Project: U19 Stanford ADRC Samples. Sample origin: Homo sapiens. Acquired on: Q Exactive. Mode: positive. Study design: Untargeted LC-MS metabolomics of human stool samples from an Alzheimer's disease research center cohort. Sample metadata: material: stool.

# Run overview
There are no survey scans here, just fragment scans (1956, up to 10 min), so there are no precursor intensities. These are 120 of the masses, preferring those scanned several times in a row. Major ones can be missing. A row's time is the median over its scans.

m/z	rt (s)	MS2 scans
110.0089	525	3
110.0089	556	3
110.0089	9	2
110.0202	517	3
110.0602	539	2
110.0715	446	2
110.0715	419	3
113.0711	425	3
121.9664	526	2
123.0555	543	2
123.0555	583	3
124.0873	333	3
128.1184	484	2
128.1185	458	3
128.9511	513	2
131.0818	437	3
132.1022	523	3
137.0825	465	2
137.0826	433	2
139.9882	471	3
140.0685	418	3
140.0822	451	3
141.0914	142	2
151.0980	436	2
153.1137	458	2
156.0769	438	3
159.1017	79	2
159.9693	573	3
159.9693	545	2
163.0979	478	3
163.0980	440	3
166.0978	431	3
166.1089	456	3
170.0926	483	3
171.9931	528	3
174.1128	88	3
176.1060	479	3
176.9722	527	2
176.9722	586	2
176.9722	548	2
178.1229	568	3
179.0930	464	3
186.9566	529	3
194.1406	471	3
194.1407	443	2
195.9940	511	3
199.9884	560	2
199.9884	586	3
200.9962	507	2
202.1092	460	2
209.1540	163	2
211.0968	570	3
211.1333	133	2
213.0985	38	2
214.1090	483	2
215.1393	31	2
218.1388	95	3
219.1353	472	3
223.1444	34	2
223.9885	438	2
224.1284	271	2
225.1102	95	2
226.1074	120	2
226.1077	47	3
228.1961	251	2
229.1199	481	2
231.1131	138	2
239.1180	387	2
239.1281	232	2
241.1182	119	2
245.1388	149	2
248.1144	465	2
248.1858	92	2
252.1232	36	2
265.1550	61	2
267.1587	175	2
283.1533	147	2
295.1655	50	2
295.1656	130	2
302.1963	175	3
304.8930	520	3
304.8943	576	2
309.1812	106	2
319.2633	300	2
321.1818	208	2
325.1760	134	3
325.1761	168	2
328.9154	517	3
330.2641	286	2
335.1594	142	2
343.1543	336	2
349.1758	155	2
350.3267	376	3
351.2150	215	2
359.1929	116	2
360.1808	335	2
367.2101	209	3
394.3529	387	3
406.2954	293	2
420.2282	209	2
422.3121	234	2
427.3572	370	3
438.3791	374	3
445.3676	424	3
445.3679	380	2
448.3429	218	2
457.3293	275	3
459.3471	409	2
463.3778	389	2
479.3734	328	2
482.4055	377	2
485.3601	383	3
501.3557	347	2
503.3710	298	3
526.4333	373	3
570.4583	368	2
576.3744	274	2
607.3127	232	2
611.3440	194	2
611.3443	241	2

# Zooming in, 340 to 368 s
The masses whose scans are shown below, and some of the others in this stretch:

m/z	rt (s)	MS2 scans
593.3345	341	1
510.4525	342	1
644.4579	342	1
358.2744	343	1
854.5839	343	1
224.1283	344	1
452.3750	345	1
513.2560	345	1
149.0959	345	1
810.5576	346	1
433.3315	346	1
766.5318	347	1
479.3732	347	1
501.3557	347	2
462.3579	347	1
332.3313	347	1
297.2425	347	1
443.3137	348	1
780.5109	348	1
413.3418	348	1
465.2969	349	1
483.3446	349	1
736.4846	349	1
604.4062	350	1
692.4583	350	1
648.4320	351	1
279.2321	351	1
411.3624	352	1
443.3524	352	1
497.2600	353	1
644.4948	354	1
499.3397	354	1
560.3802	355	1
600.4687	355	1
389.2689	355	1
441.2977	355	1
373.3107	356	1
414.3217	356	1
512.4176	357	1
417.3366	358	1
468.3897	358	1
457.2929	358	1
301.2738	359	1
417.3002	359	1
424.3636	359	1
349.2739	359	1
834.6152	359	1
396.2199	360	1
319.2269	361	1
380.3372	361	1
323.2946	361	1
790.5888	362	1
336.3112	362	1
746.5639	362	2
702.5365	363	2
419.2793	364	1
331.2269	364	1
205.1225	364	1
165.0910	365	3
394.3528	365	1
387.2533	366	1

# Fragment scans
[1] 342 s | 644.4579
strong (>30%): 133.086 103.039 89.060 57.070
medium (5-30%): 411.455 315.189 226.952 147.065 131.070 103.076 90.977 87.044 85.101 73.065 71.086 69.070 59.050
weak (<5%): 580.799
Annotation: Likely formula C31H62O12 ([M+NH4]+, ion C31H66NO12+). Estimated probability 0.99. Likely class: Carboxylic acids and derivatives.
Peak assignments:
m/z 57.070 C4H9+
m/z 59.050 C3H7O+
m/z 69.070 C5H9+
m/z 71.086 C5H11+
m/z 73.065 C4H9O+
m/z 85.101 C6H13+
m/z 87.044 C4H7O2+
m/z 89.060 C4H9O2+
m/z 103.039 C4H7O3+
m/z 103.076 C5H11O2+
m/z 131.070 C6H11O3+
m/z 133.086 C6H13O3+
m/z 147.065 C6H11O4+
m/z 411.455 C28H59O+
Possible structures for C31H62O12 [M+NH4]+ (probability):
CCCCCCCCCCCOCCOCCOCCOCCOCCOCCOCCOCCOCCOCC(=O)O, p=0.49
something else, p=0.51

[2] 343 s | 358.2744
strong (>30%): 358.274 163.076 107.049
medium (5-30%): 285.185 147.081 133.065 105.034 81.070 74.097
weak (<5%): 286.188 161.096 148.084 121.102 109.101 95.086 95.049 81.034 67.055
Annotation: Ion formula probably C23H36NO2+. Estimated probability 0.84.
Peak assignments:
m/z 67.055 C5H7+
m/z 74.097 C4H12N+
m/z 81.034 C5H5O+
m/z 81.070 C6H9+
m/z 105.034 C7H5O+
m/z 107.049 C7H7O+
m/z 133.065 C9H9O+
m/z 147.081 C10H11O+
m/z 163.076 C10H11O2+
m/z 285.185 C19H25O2+
m/z 358.274 C23H36NO2+ (precursor)

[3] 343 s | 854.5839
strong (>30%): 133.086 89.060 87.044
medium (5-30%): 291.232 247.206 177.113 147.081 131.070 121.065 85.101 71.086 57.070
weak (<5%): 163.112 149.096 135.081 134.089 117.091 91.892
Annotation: [M+NH4]+ of C43H80O15; a weak lead is CCCCCCCCCc1ccc(OCCOCCOCCOCCOCCOCCOCCOCCOCCOCCOCCOCCOCCOCCO)cc1 or something close to it. Estimated probability 0.52. Likely class: Phenol ethers.
Peak assignments:
m/z 57.070 C4H9+
m/z 71.086 C5H11+
m/z 85.101 C6H13+
m/z 87.044 C4H7O2+
m/z 89.060 C4H9O2+
m/z 121.065 C8H9O+
m/z 131.070 C6H11O3+
m/z 133.086 C6H13O3+
m/z 147.081 C10H11O+
m/z 177.113 C8H17O4+
m/z 247.206 C17H27O+
m/z 291.232 C19H31O2+
Possible structures for C43H80O15 [M+NH4]+ (probability):
CCCCCCCCCc1ccc(OCCOCCOCCOCCOCCOCCOCCOCCOCCOCCOCCOCCOCCOCCO)cc1, p=0.33
CCC(C)CCC(CC)c1ccc(OCCOCCOCCOCCOCCOCCOCCOCCOCCOCCOCCOCCOCCOCCO)cc1, p=0.06
CCCCCCC(C)(C)c1ccc(OCCOCCOCCOCCOCCOCCOCCOCCOCCOCCOCCOCCOCCOCCO)cc1, p=0.04
something else, p=0.57

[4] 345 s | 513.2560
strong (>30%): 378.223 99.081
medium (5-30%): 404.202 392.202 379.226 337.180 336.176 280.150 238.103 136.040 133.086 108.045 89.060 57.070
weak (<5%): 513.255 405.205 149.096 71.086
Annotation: Ion formula probably C32H34FN2O3+. Another ion of the same compound would help confirm this. Estimated probability 0.63.
Peak assignments:
m/z 57.070 C4H9+
m/z 71.086 C5H11+
m/z 99.081 C6H11O+
m/z 108.045 C6H6NO+
m/z 149.096 C10H13O+
m/z 238.103 C16H13FN+
m/z 280.150 C19H19FN+
m/z 513.255 C32H34FN2O3+ (precursor)

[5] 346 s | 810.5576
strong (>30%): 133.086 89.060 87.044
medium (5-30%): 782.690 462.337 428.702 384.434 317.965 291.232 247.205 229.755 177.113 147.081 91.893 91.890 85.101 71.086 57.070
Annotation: Likely formula C41H76O14 ([M+NH4]+, ion C41H80NO14+). Estimated probability 0.94. Likely class: Phenol ethers.
Peak assignments:
m/z 57.070 C4H9+
m/z 71.086 C5H11+
m/z 85.101 C6H13+
m/z 87.044 C4H7O2+
m/z 89.060 C4H9O2+
m/z 133.086 C6H13O3+
m/z 147.081 C10H11O+
m/z 177.113 C8H17O4+
m/z 247.205 C17H27O+
m/z 291.232 C19H31O2+
Possible structures for C41H76O14 [M+NH4]+ (probability):
CCCCCCCCCc1ccc(OCCOCCOCCOCCOCCOCCOCCOCCOCCOCCOCCOCCOCCO)cc1, p=0.44
CCCCCC(C)(CC)c1ccc(OCCOCCOCCOCCOCCOCCOCCOCCOCCOCCOCCOCCOCCO)cc1, p=0.04
CCCCCCC(C)(C)c1ccc(OCCOCCOCCOCCOCCOCCOCCOCCOCCOCCOCCOCCOCCO)cc1, p=0.04
CCC(C)CCC(CC)c1ccc(OCCOCCOCCOCCOCCOCCOCCOCCOCCOCCOCCOCCOCCO)cc1, p=0.03
something else, p=0.45

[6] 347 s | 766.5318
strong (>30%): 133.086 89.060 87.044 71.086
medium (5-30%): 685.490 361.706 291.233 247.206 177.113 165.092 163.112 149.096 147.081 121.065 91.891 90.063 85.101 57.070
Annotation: [M+NH4]+ of C39H72O13; a weak lead is CCCCCCCCCc1ccc(OCCOCCOCCOCCOCCOCCOCCOCCOCCOCCOCCOCCO)cc1 or something close to it. Estimated probability 0.53. Likely class: Phenol ethers.
Peak assignments:
m/z 57.070 C4H9+
m/z 71.086 C5H11+
m/z 85.101 C6H13+
m/z 87.044 C4H7O2+
m/z 89.060 C4H9O2+
m/z 121.065 C8H9O+
m/z 133.086 C6H13O3+
m/z 147.081 C10H11O+
m/z 149.096 C10H13O+
m/z 163.112 C11H15O+
m/z 165.092 C10H13O2+
m/z 177.113 C8H17O4+
m/z 247.206 C17H27O+
m/z 291.233 C19H31O2+
m/z 685.490 C38H69O10+
Possible structures for C39H72O13 [M+NH4]+ (probability):
CCCCCCCCCc1ccc(OCCOCCOCCOCCOCCOCCOCCOCCOCCOCCOCCOCCO)cc1, p=0.34
CCCCCCC(C)(C)c1ccc(OCCOCCOCCOCCOCCOCCOCCOCCOCCOCCOCCOCCO)cc1, p=0.10
CCC(C)CCC(CC)c1ccc(OCCOCCOCCOCCOCCOCCOCCOCCOCCOCCOCCOCCO)cc1, p=0.06
CCCCC(CCCC)c1ccc(OCCOCCOCCOCCOCCOCCOCCOCCOCCOCCOCCOCCO)cc1, p=0.03
something else, p=0.47

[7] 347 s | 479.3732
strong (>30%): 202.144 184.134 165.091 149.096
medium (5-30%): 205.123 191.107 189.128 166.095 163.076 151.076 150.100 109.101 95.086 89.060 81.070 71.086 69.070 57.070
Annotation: Likely formula C29H50O5 ([M+H]+, ion C29H51O5+). Estimated probability 0.94. Likely class: Prenol lipids.
Peak assignments:
m/z 57.070 C4H9+
m/z 69.070 C5H9+
m/z 71.086 C5H11+
m/z 81.070 C6H9+
m/z 95.086 C7H11+
m/z 109.101 C8H13+
m/z 149.096 C10H13O+
m/z 151.076 C9H11O2+
m/z 163.076 C10H11O2+
m/z 165.091 C10H13O2+
m/z 189.128 C13H17O+
m/z 191.107 C12H15O2+
m/z 205.123 C13H17O2+

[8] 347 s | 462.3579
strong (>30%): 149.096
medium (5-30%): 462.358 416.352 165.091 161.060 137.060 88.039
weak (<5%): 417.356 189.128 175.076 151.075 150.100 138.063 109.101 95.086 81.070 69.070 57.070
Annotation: Likely formula C28H47NO4 ([M+H]+, ion C28H48NO4+). Estimated probability 0.84.
Peak assignments:
m/z 88.039 C3H6NO2+
m/z 137.060 C8H9O2+
m/z 149.096 C10H13O+
m/z 161.060 C10H9O2+
m/z 165.091 C10H13O2+
m/z 175.076 C11H11O2+
m/z 189.128 C13H17O+
m/z 416.352 C27H46NO2+
m/z 462.358 C28H48NO4+ (precursor)

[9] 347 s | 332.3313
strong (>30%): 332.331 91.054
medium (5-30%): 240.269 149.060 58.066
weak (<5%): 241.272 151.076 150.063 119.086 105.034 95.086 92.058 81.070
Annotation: Ion formula C23H42N+; adduct and structure open. Estimated probability 1.00. Likely class: Benzene and substituted derivatives.
Peak assignments:
m/z 58.066 C3H8N+
m/z 91.054 C7H7+
m/z 119.086 C9H11+
m/z 240.269 C16H34N+
m/z 332.331 C23H42N+ (precursor)

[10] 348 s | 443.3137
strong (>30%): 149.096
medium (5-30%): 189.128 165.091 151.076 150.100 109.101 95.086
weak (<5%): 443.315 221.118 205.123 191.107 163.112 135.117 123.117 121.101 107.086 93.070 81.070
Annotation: Ion formula probably C26H44NaO4+. Estimated probability 0.51.
Peak assignments:
m/z 81.070 C6H9+
m/z 95.086 C7H11+
m/z 109.101 C8H13+
m/z 135.117 C10H15+
m/z 149.096 C10H13O+
m/z 151.076 C9H11O2+
m/z 165.091 C10H13O2+
m/z 189.128 C13H17O+
m/z 443.315 C26H44NaO4+ (precursor)
Possible structures for C26H44O4 [M+Na]+ (probability):
CC(CCO)CCCC(C)(C)C1=CC(=O)C(C(C)(C)CCCC(C)CCO)=CC1=O, p=0.11
something else, p=0.89

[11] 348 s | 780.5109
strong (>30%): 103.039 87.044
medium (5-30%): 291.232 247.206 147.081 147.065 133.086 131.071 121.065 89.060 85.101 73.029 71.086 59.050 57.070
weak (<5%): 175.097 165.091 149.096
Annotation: [M+NH4]+ of C39H70O14; a weak lead is CCCCCCCCCc1ccc(OCCOCCOCCOCCOCCOCCOCCOCCOCCOCCOCCOCC(=O)O)cc1 or something close to it. Estimated probability 0.53. Likely class: Phenol ethers.
Peak assignments:
m/z 57.070 C4H9+
m/z 59.050 C3H7O+
m/z 71.086 C5H11+
m/z 73.029 C3H5O2+
m/z 85.101 C6H13+
m/z 87.044 C4H7O2+
m/z 89.060 C4H9O2+
m/z 103.039 C4H7O3+
m/z 121.065 C8H9O+
m/z 131.071 C6H11O3+
m/z 133.086 C6H13O3+
m/z 147.065 C6H11O4+
m/z 147.081 C10H11O+
m/z 149.096 C10H13O+
m/z 165.091 C10H13O2+
m/z 247.206 C17H27O+
m/z 291.232 C19H31O2+
Possible structures for C39H70O14 [M+NH4]+ (probability):
CCCCCCCCCc1ccc(OCCOCCOCCOCCOCCOCCOCCOCCOCCOCCOCCOCC(=O)O)cc1, p=0.43
CCC(C)CCC(CC)c1ccc(OCCOCCOCCOCCOCCOCCOCCOCCOCCOCCOCCOCC(=O)O)cc1, p=0.06
something else, p=0.51

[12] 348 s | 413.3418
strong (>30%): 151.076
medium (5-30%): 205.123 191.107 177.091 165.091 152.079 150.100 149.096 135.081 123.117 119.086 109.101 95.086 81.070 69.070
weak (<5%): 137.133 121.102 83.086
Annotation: [M+H]+ of C28H44O2; a weak lead is CC(C)=CCCC(C)CCCC(C)=CCCC1(C)CCc2cc(O)c(C)c(C)c2O1 or something close to it. Estimated probability 0.51. Likely class: Prenol lipids.
Peak assignments:
m/z 69.070 C5H9+
m/z 81.070 C6H9+
m/z 83.086 C6H11+
m/z 95.086 C7H11+
m/z 109.101 C8H13+
m/z 119.086 C9H11+
m/z 121.102 C9H13+
m/z 123.117 C9H15+
m/z 135.081 C9H11O+
m/z 137.133 C10H17+
m/z 149.096 C10H13O+
m/z 151.076 C9H11O2+
m/z 165.091 C10H13O2+
m/z 177.091 C11H13O2+
m/z 191.107 C12H15O2+
m/z 205.123 C13H17O2+
Possible structures for C28H44O2 [M+H]+ (probability):
CC(C)=CCCC(C)CCCC(C)=CCCC1(C)CCc2cc(O)c(C)c(C)c2O1, p=0.31
CC(=CCCC1(C)CCc2c(C)c(O)cc(C)c2O1)CCC=C(C)CCCC(C)C, p=0.18
C=CC(C(C)CCC=C(C)CCCC(C)C)C1(C)CCc2c(C)c(O)cc(C)c2O1, p=0.04
something else, p=0.47

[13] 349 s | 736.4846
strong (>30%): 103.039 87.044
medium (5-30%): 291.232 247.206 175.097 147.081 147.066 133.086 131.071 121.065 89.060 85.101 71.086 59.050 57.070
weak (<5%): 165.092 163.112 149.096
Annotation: Likely formula C37H66O13 ([M+NH4]+, ion C37H70NO13+). Estimated probability 0.99. Likely class: Phenol ethers.
Peak assignments:
m/z 57.070 C4H9+
m/z 59.050 C3H7O+
m/z 71.086 C5H11+
m/z 85.101 C6H13+
m/z 87.044 C4H7O2+
m/z 89.060 C4H9O2+
m/z 103.039 C4H7O3+
m/z 121.065 C8H9O+
m/z 131.071 C6H11O3+
m/z 133.086 C6H13O3+
m/z 147.066 C6H11O4+
m/z 147.081 C10H11O+
m/z 165.092 C10H13O2+
m/z 175.097 C8H15O4+
m/z 247.206 C17H27O+
m/z 291.232 C19H31O2+
Possible structures for C37H66O13 [M+NH4]+ (probability):
CCCCCCCCCc1ccc(OCCOCCOCCOCCOCCOCCOCCOCCOCCOCCOCC(=O)O)cc1, p=0.45
CCC(C)CCC(CC)c1ccc(OCCOCCOCCOCCOCCOCCOCCOCCOCCOCCOCC(=O)O)cc1, p=0.07
something else, p=0.48

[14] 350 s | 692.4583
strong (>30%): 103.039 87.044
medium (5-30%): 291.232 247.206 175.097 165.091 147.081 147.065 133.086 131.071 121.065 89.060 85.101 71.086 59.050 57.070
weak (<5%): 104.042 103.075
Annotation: [M+NH4]+ of C35H62O12; a weak lead is CCCCCCCCCc1ccc(OCCOCCOCCOCCOCCOCCOCCOCCOCCOCC(=O)O)cc1 or something close to it. Estimated probability 0.53.
Peak assignments:
m/z 57.070 C4H9+
m/z 59.050 C3H7O+
m/z 71.086 C5H11+
m/z 85.101 C6H13+
m/z 87.044 C4H7O2+
m/z 89.060 C4H9O2+
m/z 103.039 C4H7O3+
m/z 103.075 C5H11O2+
m/z 121.065 C8H9O+
m/z 131.071 C6H11O3+
m/z 133.086 C6H13O3+
m/z 147.065 C6H11O4+
m/z 147.081 C10H11O+
m/z 165.091 C10H13O2+
m/z 175.097 C8H15O4+
m/z 247.206 C17H27O+
m/z 291.232 C19H31O2+
Possible structures for C35H62O12 [M+NH4]+ (probability):
CCCCCCCCCc1ccc(OCCOCCOCCOCCOCCOCCOCCOCCOCCOCC(=O)O)cc1, p=0.42
CCC(C)CCC(CC)c1ccc(OCCOCCOCCOCCOCCOCCOCCOCCOCCOCC(=O)O)cc1, p=0.06
something else, p=0.52

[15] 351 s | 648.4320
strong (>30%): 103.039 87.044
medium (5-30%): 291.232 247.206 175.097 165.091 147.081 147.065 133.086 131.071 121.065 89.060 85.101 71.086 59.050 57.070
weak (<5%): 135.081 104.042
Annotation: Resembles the [M+NH4]+ spectrum of Nonoxynol-9 (CCCCCCCCCc1ccc(OCCOCCOCCOCCOCCOCCOCCOCCOCCO)cc1, m/z 634.4525); the precursor differs by +O -H2. Likely C33H58O11, observed as [M+NH4]+. Reads as CH2 oxidized to a carbonyl. The scaffold is a hypothesis.
Peak assignments:
m/z 57.070 C4H9+
m/z 71.086 C5H11+
m/z 85.101 C6H13+
m/z 87.044 C4H7O2+
m/z 89.060 C4H9O2+
m/z 103.039 C4H7O3+
m/z 121.065 C8H9O+
m/z 131.071 C6H11O3+
m/z 133.086 C6H13O3+
m/z 135.081 C9H11O+
m/z 147.065 C6H11O4+
m/z 147.081 C10H11O+
m/z 165.091 C10H13O2+
m/z 175.097 C8H15O4+
m/z 247.206 C17H27O+
m/z 291.232 C19H31O2+

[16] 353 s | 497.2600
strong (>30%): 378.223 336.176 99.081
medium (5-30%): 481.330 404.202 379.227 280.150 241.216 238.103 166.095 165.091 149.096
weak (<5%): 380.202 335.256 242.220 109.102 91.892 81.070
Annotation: Likely formula C32H33FN2O2 ([M+H]+, ion C32H34FN2O2+). Estimated probability 0.76.
Peak assignments:
m/z 81.070 C6H9+
m/z 99.081 C6H11O+
m/z 109.102 C8H13+
m/z 149.096 C10H13O+
m/z 165.091 C10H13O2+
m/z 238.103 C16H13FN+
m/z 280.150 C19H19FN+
Possible structures for C32H33FN2O2 [M+H]+ (probability):
C=CCC(O)CCn1c(-c2ccc(F)cc2)c(-c2ccccc2)c(C(=O)Nc2ccccc2)c1C(C)C, p=0.06
CC(=O)CCCCn1c(-c2ccc(F)cc2)c(-c2ccccc2)c(C(=O)Nc2ccccc2)c1C(C)C (in silico), p=0.04
something else, p=0.90

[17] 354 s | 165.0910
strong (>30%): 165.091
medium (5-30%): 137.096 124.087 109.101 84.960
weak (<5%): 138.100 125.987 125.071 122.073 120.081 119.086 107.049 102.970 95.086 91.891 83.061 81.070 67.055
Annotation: Precursor loses CO to 137.096, CH2O2 to 119.086. By mass alone: 137.096 C9H13O+, 124.087 C6H10N3+, 120.081 C8H10N+, 119.086 C9H11+, 109.101 C8H13+, 107.049 C7H7O+, 67.055 C5H7+. Formula: undetermined. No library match.

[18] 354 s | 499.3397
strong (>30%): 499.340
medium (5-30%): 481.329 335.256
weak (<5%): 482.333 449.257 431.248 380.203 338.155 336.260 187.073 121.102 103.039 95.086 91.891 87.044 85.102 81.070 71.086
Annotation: Likely formula C29H48O5 ([M+Na]+, ion C29H48NaO5+). Estimated probability 0.92. Likely class: Prenol lipids.
Peak assignments:
m/z 71.086 C5H11+
m/z 81.070 C6H9+
m/z 85.102 C6H13+
m/z 87.044 C4H7O2+
m/z 95.086 C7H11+
m/z 103.039 C4H7O3+
m/z 121.102 C9H13+
m/z 187.073 C10H12NaO2+
m/z 335.256 C19H36NaO3+
m/z 481.329 C29H46NaO4+
m/z 499.340 C29H48NaO5+ (precursor)
Possible structures for C29H48O5 [M+Na]+ (probability):
CC1=C(C)C(=O)C(CCC(C)(O)CCCC(C)CCCC(C)CCCC(C)C(=O)O)=C(C)C1=O, p=0.21
Cc1c(C)c2c(c(C)c1O)CCC(C)(CCCC(C)CCCC(C)(O)CCCC(C)C(=O)O)O2 (in silico), p=0.09
something else, p=0.70

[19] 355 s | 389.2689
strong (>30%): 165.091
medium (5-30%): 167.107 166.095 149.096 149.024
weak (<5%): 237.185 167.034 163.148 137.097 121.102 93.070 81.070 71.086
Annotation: Level 3: related to the [M+H]+ ion of 5'-Carboxy-alpha-chromanol, Cc1c(C)c2c(c(C)c1O)CCC(C)(CCCC(C)C(=O)O)O2, with +C5H8 (+68.0626 Da). So [M+H]+ of C24H36O4. The scaffold is a hypothesis.
Peak assignments:
m/z 81.070 C6H9+
m/z 93.070 C7H9+
m/z 121.102 C9H13+
m/z 137.097 C9H13O+
m/z 163.148 C12H19+
m/z 165.091 C10H13O2+

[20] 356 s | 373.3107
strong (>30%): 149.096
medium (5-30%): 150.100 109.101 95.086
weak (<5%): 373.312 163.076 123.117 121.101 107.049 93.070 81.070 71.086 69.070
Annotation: Candidate ion formulas, none certain: C25H41O2+, score 0.82. If C25H41O2+: fragments: 149.096 C10H13O+, 109.101 C8H13+, 95.086 C7H11+, 81.070 C6H9+. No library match.

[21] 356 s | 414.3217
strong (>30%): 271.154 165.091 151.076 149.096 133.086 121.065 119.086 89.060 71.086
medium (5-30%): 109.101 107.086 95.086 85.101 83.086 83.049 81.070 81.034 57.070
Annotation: Ion formula C23H44NO5+; adduct and structure open. Estimated probability 0.99.
Peak assignments:
m/z 57.070 C4H9+
m/z 71.086 C5H11+
m/z 81.034 C5H5O+
m/z 81.070 C6H9+
m/z 83.049 C5H7O+
m/z 83.086 C6H11+
m/z 85.101 C6H13+
m/z 95.086 C7H11+
m/z 107.086 C8H11+
m/z 109.101 C8H13+
m/z 119.086 C9H11+
m/z 121.065 C8H9O+
m/z 149.096 C10H13O+
m/z 151.076 C9H11O2+
m/z 165.091 C10H13O2+
m/z 271.154 C14H23O5+

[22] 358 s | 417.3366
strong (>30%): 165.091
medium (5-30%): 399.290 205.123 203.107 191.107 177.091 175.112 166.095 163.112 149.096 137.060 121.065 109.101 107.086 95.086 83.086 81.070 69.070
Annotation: Ion formula C27H45O3+; adduct and structure open. Estimated probability 0.99.
Peak assignments:
m/z 69.070 C5H9+
m/z 81.070 C6H9+
m/z 83.086 C6H11+
m/z 95.086 C7H11+
m/z 107.086 C8H11+
m/z 109.101 C8H13+
m/z 121.065 C8H9O+
m/z 137.060 C8H9O2+
m/z 149.096 C10H13O+
m/z 163.112 C11H15O+
m/z 165.091 C10H13O2+
m/z 175.112 C12H15O+
m/z 177.091 C11H13O2+
m/z 191.107 C12H15O2+
m/z 203.107 C13H15O2+
m/z 205.123 C13H17O2+

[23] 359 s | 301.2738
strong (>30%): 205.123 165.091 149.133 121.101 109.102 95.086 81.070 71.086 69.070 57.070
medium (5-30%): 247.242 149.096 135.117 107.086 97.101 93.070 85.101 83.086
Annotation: Likely formula C18H36O3 ([M+H]+, ion C18H37O3+). Estimated probability 0.98.
Peak assignments:
m/z 57.070 C4H9+
m/z 69.070 C5H9+
m/z 71.086 C5H11+
m/z 81.070 C6H9+
m/z 83.086 C6H11+
m/z 85.101 C6H13+
m/z 93.070 C7H9+
m/z 95.086 C7H11+
m/z 97.101 C7H13+
m/z 107.086 C8H11+
m/z 109.102 C8H13+
m/z 121.101 C9H13+
m/z 135.117 C10H15+
m/z 149.133 C11H17+
m/z 247.242 C18H31+

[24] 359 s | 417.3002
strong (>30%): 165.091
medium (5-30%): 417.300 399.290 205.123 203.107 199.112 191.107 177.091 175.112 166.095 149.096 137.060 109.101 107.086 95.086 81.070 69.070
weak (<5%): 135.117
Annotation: Ion formula C26H41O4+; adduct and structure open. Estimated probability 1.00. Likely class: Prenol lipids.
Peak assignments:
m/z 69.070 C5H9+
m/z 81.070 C6H9+
m/z 95.086 C7H11+
m/z 107.086 C8H11+
m/z 109.101 C8H13+
m/z 135.117 C10H15+
m/z 137.060 C8H9O2+
m/z 149.096 C10H13O+
m/z 165.091 C10H13O2+
m/z 175.112 C12H15O+
m/z 177.091 C11H13O2+
m/z 191.107 C12H15O2+
m/z 199.112 C14H15O+
m/z 203.107 C13H15O2+
m/z 205.123 C13H17O2+
m/z 399.290 C26H39O3+
m/z 417.300 C26H41O4+ (precursor)

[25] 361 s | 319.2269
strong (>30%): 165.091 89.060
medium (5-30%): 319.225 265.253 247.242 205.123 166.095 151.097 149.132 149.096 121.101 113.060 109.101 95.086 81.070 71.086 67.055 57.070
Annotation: Ion formula C20H31O3+; adduct and structure open. Estimated probability 1.00.
Peak assignments:
m/z 57.070 C4H9+
m/z 67.055 C5H7+
m/z 71.086 C5H11+
m/z 81.070 C6H9+
m/z 95.086 C7H11+
m/z 109.101 C8H13+
m/z 113.060 C6H9O2+
m/z 121.101 C9H13+
m/z 149.096 C10H13O+
m/z 149.132 C11H17+
m/z 165.091 C10H13O2+
m/z 205.123 C13H17O2+
m/z 247.242 C18H31+
m/z 319.225 C20H31O3+ (precursor)

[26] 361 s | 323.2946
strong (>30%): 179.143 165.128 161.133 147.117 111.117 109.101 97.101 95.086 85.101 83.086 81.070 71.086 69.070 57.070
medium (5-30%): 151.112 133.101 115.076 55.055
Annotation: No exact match. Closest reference: FA 18:2 ([M+H]+ 281.2475), shifted by +42.0470 (+C3H6). That gives C21H38O2 ([M+H]+). Most simply C3H6 more (longer chain), position undetermined. The formula is firmer than the structure.
Peak assignments:
m/z 57.070 C4H9+
m/z 69.070 C5H9+
m/z 71.086 C5H11+
m/z 81.070 C6H9+
m/z 83.086 C6H11+
m/z 85.101 C6H13+
m/z 95.086 C7H11+
m/z 97.101 C7H13+
m/z 109.101 C8H13+
m/z 111.117 C8H15+
m/z 133.101 C10H13+
m/z 147.117 C11H15+
m/z 151.112 C10H15O+
m/z 161.133 C12H17+
m/z 165.128 C11H17O+
m/z 179.143 C12H19O+

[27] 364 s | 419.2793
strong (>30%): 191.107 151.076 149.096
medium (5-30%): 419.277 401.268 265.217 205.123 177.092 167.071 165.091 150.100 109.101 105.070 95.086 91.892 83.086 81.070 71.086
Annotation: Ion formula C25H39O5+; adduct and structure open. Estimated probability 0.99.
Peak assignments:
m/z 71.086 C5H11+
m/z 81.070 C6H9+
m/z 83.086 C6H11+
m/z 95.086 C7H11+
m/z 105.070 C8H9+
m/z 109.101 C8H13+
m/z 149.096 C10H13O+
m/z 151.076 C9H11O2+
m/z 165.091 C10H13O2+
m/z 167.071 C9H11O3+
m/z 177.092 C11H13O2+
m/z 191.107 C12H15O2+
m/z 205.123 C13H17O2+
m/z 265.217 C17H29O2+
m/z 401.268 C25H37O4+
m/z 419.277 C25H39O5+ (precursor)

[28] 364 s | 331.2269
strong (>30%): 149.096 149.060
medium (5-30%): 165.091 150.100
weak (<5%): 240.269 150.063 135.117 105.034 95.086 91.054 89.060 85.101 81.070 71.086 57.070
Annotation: Ion formula probably C21H31O3+. Estimated probability 0.58.
Peak assignments:
m/z 149.060 C9H9O2+
m/z 149.096 C10H13O+
m/z 165.091 C10H13O2+
Possible structures for C21H30O3 [M+H]+ (probability):
Totarol-19-Carboxylic Acid, Methyl Ester, COC(=O)C1(C)CCCC2(C)c3ccc(O)c(C(C)C)c3CCC12, p=0.05
COC(=O)C1(C)CCCC2(C)Oc3ccc(C(C)C)cc3CCC21, p=0.04
COC(=O)C1(C)CCCC2(C)c3cc(O)c(C(C)C)cc3CCC12, p=0.04
something else, p=0.87

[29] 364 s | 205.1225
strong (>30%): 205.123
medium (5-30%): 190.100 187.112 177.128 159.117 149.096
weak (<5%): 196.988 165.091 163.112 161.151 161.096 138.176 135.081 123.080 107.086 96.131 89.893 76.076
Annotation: Ion formula C13H17O2+; adduct and structure open. Estimated probability 1.00.
Peak assignments:
m/z 107.086 C8H11+
m/z 123.080 C8H11O+
m/z 135.081 C9H11O+
m/z 149.096 C10H13O+
m/z 159.117 C12H15+
m/z 161.096 C11H13O+
m/z 163.112 C11H15O+
m/z 165.091 C10H13O2+
m/z 177.128 C12H17O+
m/z 187.112 C13H15O+
m/z 190.100 C12H14O2+•
m/z 205.123 C13H17O2+ (precursor)

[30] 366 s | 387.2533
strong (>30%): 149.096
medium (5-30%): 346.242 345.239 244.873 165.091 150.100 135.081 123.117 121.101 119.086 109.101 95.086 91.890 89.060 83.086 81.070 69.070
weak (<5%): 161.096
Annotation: Ion formula probably C24H35O4+. Estimated probability 0.86.
Peak assignments:
m/z 69.070 C5H9+
m/z 81.070 C6H9+
m/z 83.086 C6H11+
m/z 95.086 C7H11+
m/z 109.101 C8H13+
m/z 119.086 C9H11+
m/z 121.101 C9H13+
m/z 123.117 C9H15+
m/z 135.081 C9H11O+
m/z 149.096 C10H13O+
m/z 161.096 C11H13O+
m/z 165.091 C10H13O2+

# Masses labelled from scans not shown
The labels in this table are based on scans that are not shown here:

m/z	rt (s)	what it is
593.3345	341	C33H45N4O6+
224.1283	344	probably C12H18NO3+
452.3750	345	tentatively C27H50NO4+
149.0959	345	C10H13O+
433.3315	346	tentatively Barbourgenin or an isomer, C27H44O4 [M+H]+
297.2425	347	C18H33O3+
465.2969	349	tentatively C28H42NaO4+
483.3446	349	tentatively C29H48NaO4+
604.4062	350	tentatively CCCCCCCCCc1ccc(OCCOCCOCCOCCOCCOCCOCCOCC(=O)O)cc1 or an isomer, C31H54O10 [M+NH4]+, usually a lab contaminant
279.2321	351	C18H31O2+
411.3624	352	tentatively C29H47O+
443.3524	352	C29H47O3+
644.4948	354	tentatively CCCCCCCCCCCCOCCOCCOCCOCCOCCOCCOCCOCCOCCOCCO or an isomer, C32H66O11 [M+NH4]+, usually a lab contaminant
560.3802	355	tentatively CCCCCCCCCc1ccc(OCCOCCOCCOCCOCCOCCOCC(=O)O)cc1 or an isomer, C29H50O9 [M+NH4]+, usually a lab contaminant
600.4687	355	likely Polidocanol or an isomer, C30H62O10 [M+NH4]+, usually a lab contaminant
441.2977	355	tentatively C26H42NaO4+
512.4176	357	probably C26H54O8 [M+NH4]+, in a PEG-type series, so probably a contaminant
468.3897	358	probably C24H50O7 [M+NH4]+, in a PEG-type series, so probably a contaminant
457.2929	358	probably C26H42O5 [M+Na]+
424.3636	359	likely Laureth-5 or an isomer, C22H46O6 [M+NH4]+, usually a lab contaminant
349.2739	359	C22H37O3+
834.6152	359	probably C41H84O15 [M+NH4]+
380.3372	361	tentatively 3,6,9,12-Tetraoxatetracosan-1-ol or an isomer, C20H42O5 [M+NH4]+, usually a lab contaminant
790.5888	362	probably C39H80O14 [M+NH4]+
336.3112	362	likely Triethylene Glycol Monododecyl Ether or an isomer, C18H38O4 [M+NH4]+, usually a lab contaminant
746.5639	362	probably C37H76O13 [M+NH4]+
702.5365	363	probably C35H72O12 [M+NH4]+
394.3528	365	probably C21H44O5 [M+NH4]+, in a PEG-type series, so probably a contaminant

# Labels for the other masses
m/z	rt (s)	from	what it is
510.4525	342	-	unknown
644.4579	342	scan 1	probably C31H62O12 [M+NH4]+
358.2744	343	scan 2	tentatively C23H36NO2+
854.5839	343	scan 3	tentatively CCCCCCCCCc1ccc(OCCOCCOCCOCCOCCOCCOCCOCCOCCOCCOCCOCCOCCOCCO)cc1 or an isomer, C43H80O15 [M+NH4]+, usually a lab contaminant
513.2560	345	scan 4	tentatively C32H34FN2O3+
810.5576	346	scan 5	probably C41H76O14 [M+NH4]+
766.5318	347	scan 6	tentatively CCCCCCCCCc1ccc(OCCOCCOCCOCCOCCOCCOCCOCCOCCOCCOCCOCCO)cc1 or an isomer, C39H72O13 [M+NH4]+, usually a lab contaminant
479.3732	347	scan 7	probably C29H50O5 [M+H]+
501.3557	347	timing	probably [M+Na]+ of the molecule that gives 479.3732 (C29H50O5)
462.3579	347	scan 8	probably C28H47NO4 [M+H]+
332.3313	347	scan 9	C23H42N+
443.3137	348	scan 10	tentatively C26H44NaO4+
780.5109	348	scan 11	tentatively CCCCCCCCCc1ccc(OCCOCCOCCOCCOCCOCCOCCOCCOCCOCCOCCOCC(=O)O)cc1 or an isomer, C39H70O14 [M+NH4]+, usually a lab contaminant
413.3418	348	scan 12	tentatively CC(C)=CCCC(C)CCCC(C)=CCCC1(C)CCc2cc(O)c(C)c(C)c2O1 or an isomer, C28H44O2 [M+H]+
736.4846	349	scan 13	probably C37H66O13 [M+NH4]+, in a PEG-type series, so probably a contaminant
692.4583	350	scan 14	tentatively CCCCCCCCCc1ccc(OCCOCCOCCOCCOCCOCCOCCOCCOCCOCC(=O)O)cc1 or an isomer, C35H62O12 [M+NH4]+, usually a lab contaminant
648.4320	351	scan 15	probably C33H58O11 [M+NH4]+, in a PEG-type series, so probably a contaminant
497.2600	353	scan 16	probably C32H33FN2O2 [M+H]+
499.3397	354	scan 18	probably C29H48O5 [M+Na]+
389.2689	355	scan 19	probably C24H36O4 [M+H]+
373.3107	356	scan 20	unknown
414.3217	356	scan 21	C23H44NO5+
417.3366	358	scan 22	C27H45O3+
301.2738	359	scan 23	probably C18H36O3 [M+H]+
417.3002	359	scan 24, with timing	probably [M+H-H2O]+ of the molecule that gives 457.2929 (C26H42O5)
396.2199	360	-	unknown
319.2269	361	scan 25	C20H31O3+
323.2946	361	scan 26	probably C21H38O2 [M+H]+
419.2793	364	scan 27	C25H39O5+
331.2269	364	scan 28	tentatively C21H31O3+
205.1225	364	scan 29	C13H17O2+
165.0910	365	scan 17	unknown
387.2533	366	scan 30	tentatively C24H35O4+

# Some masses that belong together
- At 347 s, 2 masses probably come from one molecule, C29H50O5: 479.3732 [M+H]+ and 501.3557 [M+Na]+.
- At 358 s, 2 masses probably come from one molecule, C26H42O5: 457.2929 [M+Na]+ and 417.3002 [M+H-H2O]+.